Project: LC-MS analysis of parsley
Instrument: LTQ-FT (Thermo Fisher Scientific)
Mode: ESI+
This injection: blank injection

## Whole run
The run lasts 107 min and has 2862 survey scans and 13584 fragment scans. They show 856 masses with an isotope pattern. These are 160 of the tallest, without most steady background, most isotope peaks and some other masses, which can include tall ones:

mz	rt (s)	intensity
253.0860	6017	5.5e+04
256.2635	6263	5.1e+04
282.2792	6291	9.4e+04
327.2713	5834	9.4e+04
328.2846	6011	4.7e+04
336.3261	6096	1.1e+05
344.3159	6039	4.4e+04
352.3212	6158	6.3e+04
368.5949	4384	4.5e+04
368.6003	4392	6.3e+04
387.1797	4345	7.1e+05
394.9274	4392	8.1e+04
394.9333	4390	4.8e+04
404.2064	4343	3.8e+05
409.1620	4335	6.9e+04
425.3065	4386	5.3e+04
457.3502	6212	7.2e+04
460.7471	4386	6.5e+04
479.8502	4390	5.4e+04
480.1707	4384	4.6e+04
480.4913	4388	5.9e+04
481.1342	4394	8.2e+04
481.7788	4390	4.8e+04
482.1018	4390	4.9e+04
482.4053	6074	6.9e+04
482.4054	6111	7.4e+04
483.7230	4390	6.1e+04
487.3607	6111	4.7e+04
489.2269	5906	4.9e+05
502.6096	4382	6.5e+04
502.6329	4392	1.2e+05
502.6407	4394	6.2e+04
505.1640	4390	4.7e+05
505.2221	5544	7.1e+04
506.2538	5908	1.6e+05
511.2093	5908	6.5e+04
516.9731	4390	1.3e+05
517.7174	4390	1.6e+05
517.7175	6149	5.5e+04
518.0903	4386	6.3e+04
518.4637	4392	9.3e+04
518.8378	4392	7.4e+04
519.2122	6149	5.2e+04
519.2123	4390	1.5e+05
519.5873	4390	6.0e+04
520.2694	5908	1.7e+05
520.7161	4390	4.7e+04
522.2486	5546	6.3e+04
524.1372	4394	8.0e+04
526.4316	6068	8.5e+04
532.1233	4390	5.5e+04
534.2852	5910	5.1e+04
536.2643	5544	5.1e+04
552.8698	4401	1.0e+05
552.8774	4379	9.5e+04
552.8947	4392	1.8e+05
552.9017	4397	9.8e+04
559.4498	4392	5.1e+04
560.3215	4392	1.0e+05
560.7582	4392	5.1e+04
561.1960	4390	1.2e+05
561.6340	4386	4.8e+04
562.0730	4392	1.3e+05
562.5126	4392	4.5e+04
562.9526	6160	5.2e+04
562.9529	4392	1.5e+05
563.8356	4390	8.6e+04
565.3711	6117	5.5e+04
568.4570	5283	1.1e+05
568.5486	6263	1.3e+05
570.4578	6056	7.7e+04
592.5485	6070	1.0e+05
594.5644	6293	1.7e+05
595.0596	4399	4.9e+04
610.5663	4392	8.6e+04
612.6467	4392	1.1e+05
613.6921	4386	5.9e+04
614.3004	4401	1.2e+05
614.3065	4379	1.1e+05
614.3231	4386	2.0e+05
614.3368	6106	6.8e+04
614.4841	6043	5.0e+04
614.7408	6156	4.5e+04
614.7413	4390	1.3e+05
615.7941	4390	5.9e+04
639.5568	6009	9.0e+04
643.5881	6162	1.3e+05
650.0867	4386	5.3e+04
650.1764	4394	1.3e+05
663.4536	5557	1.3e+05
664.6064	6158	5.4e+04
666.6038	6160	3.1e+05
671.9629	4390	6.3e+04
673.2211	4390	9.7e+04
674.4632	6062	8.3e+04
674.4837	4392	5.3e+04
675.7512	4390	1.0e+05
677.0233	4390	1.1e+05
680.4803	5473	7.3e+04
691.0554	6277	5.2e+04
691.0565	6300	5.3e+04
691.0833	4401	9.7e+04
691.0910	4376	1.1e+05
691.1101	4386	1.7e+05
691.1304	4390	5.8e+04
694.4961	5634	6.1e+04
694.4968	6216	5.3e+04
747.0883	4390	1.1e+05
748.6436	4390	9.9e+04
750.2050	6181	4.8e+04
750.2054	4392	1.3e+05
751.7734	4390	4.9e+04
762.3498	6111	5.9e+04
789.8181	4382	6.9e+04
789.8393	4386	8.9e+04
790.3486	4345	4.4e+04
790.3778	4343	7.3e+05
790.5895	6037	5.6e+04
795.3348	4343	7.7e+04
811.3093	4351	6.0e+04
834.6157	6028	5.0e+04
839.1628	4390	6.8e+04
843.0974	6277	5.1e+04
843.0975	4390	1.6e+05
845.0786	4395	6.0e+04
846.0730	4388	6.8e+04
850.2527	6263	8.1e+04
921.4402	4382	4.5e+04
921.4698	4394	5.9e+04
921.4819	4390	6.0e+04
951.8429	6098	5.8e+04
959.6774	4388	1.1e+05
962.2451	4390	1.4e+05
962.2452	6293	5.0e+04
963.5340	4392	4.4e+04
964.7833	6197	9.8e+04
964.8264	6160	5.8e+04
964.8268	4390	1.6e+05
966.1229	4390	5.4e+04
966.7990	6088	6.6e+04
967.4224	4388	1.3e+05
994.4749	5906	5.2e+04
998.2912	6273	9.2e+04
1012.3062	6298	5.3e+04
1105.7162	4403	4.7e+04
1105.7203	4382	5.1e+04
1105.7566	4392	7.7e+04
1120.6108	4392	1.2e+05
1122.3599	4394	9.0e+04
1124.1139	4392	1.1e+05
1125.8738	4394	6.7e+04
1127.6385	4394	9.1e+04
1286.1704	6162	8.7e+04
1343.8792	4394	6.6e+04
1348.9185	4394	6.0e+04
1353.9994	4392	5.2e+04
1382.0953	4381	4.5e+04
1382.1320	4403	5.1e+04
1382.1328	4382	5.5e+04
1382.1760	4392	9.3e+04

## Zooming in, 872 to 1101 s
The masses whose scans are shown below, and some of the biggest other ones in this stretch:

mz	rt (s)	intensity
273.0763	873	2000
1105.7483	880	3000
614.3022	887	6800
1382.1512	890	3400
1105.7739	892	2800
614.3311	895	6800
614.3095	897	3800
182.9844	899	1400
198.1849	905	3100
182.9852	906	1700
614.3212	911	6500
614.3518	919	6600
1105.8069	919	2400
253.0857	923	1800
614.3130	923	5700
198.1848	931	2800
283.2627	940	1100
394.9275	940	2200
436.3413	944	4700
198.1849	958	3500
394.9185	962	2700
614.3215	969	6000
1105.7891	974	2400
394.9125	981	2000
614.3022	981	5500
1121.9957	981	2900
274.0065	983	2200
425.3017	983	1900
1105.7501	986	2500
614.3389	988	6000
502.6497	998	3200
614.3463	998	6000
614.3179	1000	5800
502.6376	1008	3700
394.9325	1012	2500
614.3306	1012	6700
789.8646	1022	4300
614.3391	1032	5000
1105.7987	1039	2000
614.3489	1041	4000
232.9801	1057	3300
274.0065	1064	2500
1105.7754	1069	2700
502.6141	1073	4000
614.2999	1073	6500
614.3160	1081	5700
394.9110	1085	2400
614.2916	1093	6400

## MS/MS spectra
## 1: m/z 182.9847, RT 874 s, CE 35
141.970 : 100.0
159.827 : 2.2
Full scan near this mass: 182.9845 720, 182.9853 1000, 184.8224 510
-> Reads as inorganic or metal-containing ion.

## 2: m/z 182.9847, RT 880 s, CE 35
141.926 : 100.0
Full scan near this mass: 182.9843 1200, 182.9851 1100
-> Reads as inorganic or metal-containing ion.

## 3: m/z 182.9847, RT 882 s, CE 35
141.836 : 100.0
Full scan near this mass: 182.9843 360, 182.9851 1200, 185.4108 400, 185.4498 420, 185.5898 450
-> Reads as inorganic or metal-containing ion.

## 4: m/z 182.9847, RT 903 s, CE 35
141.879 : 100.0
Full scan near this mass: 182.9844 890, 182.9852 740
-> Reads as inorganic or metal-containing ion.

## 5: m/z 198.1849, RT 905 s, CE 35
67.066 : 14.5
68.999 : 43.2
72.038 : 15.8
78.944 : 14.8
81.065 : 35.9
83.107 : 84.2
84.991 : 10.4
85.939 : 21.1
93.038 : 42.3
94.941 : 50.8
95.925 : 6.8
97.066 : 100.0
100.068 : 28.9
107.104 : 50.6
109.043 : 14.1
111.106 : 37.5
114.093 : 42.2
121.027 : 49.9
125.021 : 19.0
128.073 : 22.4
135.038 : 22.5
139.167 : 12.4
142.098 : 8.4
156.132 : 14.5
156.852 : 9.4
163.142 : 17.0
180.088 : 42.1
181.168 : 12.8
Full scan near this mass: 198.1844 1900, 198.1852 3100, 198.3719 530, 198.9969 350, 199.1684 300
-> Best ion formula, uncertain: C12H24NO+. Much of the strong signal is not assigned to this ion.

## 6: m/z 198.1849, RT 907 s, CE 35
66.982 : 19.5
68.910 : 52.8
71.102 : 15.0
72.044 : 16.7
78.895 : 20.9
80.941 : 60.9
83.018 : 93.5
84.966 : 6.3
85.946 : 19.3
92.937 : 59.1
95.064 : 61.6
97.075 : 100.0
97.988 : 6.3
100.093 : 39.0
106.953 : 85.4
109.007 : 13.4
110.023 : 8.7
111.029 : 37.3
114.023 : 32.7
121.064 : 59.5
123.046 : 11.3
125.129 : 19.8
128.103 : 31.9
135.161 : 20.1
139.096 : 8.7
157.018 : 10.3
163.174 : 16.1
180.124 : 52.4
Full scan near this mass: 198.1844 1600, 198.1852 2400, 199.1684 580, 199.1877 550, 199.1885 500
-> Fragments with one fitting formula: 72.044 C3H6NO+. No confident formula. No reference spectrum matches.

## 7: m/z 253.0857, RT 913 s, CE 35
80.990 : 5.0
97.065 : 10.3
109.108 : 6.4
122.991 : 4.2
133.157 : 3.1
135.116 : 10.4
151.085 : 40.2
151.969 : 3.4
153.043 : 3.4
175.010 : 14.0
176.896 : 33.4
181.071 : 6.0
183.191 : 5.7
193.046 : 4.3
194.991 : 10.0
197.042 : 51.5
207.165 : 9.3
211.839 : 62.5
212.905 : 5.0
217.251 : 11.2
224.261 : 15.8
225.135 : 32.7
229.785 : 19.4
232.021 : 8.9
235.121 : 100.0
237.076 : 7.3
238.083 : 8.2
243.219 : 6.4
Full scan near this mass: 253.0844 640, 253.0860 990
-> Fragments with one fitting formula: 97.065 C6H9O+. No confident formula. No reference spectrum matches.

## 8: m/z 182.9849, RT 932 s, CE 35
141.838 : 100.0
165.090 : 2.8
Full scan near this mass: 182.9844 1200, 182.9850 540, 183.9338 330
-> Reads as inorganic or metal-containing ion.

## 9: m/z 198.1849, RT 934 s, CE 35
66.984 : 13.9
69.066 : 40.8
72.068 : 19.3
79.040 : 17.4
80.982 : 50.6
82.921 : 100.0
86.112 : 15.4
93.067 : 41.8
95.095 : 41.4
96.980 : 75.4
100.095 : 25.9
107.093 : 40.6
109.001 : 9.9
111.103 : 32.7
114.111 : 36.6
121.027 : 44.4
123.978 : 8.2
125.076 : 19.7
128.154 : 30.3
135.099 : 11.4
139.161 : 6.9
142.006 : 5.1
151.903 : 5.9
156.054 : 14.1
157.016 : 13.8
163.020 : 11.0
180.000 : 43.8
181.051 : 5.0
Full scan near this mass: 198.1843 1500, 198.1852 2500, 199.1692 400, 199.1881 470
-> Best ion formula, uncertain: C12H24NO+. Much of the strong signal is not assigned to this ion.

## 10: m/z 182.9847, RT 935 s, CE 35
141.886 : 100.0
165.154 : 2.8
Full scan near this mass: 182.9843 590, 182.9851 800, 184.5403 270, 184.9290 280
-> Reads as inorganic or metal-containing ion.

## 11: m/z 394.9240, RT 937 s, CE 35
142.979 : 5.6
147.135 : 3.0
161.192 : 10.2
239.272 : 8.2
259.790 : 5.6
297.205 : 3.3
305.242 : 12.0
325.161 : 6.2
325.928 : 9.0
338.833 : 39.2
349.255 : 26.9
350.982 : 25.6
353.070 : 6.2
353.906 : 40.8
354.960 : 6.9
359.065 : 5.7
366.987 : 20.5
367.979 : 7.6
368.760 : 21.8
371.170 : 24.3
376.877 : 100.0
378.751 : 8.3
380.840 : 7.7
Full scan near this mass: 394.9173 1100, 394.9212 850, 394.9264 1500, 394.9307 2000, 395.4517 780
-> Reads as inorganic or metal-containing ion. The spectrum may be mixed.

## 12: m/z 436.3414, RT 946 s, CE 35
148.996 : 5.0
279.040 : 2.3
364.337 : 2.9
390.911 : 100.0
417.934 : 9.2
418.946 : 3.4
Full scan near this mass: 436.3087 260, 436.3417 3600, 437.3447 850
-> Best ion formula, uncertain: C26H46NO4+. Much of the strong signal is not assigned to this ion.

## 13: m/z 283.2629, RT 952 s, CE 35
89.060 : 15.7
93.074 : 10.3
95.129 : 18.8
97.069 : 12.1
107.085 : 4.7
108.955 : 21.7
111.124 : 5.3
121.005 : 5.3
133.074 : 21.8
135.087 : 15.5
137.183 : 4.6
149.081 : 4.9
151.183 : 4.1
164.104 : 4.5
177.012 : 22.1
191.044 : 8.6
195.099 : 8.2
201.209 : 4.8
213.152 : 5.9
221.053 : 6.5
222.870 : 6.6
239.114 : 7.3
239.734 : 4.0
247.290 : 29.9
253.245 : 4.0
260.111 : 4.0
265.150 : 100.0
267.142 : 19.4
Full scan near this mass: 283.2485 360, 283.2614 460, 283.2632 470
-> Best ion formula, uncertain: C18H35O2+. Much of the strong signal is not assigned to this ion. The spectrum may be mixed.

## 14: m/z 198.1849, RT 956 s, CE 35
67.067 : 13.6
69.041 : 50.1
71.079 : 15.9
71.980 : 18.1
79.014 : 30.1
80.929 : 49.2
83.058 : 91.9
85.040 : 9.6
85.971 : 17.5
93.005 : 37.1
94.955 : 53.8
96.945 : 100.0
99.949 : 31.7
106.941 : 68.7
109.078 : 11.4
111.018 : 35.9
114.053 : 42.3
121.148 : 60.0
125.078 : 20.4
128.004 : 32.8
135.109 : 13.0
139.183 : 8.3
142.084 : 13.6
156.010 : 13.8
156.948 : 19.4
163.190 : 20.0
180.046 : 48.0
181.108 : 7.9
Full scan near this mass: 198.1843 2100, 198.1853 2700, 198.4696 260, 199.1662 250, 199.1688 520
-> Best ion formula, uncertain: C12H24NO+. Much of the strong signal is not assigned to this ion.

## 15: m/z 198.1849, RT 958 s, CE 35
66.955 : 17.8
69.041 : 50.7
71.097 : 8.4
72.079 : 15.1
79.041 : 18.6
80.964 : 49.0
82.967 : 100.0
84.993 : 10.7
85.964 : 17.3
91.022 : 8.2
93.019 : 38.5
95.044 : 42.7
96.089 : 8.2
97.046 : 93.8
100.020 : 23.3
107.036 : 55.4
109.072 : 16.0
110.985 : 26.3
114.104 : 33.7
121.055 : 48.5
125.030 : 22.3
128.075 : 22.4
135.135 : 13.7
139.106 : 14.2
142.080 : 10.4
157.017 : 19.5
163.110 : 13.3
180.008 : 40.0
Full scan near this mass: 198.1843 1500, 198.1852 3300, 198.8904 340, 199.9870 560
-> Best ion formula, uncertain: C12H24NO+. Much of the strong signal is not assigned to this ion.

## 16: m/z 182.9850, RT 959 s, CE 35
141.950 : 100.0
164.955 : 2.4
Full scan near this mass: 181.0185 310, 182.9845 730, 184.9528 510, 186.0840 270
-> Reads as inorganic or metal-containing ion.

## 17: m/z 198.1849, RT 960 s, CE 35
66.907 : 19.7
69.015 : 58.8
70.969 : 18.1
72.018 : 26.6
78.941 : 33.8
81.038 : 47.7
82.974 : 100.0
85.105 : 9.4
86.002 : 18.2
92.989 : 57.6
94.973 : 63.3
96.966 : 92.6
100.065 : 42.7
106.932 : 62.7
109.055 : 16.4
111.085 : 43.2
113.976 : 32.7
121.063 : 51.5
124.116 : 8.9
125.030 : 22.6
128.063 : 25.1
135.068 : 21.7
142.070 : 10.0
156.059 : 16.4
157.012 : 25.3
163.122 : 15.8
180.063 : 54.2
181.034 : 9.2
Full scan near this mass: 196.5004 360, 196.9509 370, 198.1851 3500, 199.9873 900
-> Best ion formula, uncertain: C12H24NO+. Much of the strong signal is not assigned to this ion.

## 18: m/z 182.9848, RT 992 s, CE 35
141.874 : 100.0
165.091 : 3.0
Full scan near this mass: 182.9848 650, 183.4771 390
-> Reads as inorganic or metal-containing ion.

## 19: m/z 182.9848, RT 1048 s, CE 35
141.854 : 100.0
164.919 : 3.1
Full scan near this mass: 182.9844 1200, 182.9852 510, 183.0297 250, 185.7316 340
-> Reads as inorganic or metal-containing ion.

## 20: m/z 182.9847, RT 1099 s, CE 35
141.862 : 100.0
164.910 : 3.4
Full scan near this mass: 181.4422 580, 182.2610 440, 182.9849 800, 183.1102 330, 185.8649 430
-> Reads as inorganic or metal-containing ion.

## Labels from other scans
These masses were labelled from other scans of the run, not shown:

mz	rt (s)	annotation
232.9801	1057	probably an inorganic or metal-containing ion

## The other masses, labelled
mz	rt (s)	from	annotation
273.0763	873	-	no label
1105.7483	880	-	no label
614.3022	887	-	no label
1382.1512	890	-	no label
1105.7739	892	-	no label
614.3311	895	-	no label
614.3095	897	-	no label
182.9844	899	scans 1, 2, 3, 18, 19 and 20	probably an inorganic or metal-containing ion
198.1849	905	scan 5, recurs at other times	tentatively C12H24NO+ (the spectrum may be mixed) (perhaps background, or a peak's tail)
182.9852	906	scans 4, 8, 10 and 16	probably an inorganic or metal-containing ion
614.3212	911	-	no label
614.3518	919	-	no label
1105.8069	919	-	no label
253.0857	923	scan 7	no label
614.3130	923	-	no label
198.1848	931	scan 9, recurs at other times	tentatively C12H24NO+ (the spectrum may be mixed) (perhaps background, or a peak's tail)
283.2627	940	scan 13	tentatively C18H35O2+ (the spectrum may be mixed)
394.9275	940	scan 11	probably an inorganic or metal-containing ion
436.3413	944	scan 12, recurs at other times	tentatively C26H46NO4+ (the spectrum may be mixed) (perhaps background, or a peak's tail)
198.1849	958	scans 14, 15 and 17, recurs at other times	tentatively C12H24NO+ (the spectrum may be mixed) (perhaps background, or a peak's tail)
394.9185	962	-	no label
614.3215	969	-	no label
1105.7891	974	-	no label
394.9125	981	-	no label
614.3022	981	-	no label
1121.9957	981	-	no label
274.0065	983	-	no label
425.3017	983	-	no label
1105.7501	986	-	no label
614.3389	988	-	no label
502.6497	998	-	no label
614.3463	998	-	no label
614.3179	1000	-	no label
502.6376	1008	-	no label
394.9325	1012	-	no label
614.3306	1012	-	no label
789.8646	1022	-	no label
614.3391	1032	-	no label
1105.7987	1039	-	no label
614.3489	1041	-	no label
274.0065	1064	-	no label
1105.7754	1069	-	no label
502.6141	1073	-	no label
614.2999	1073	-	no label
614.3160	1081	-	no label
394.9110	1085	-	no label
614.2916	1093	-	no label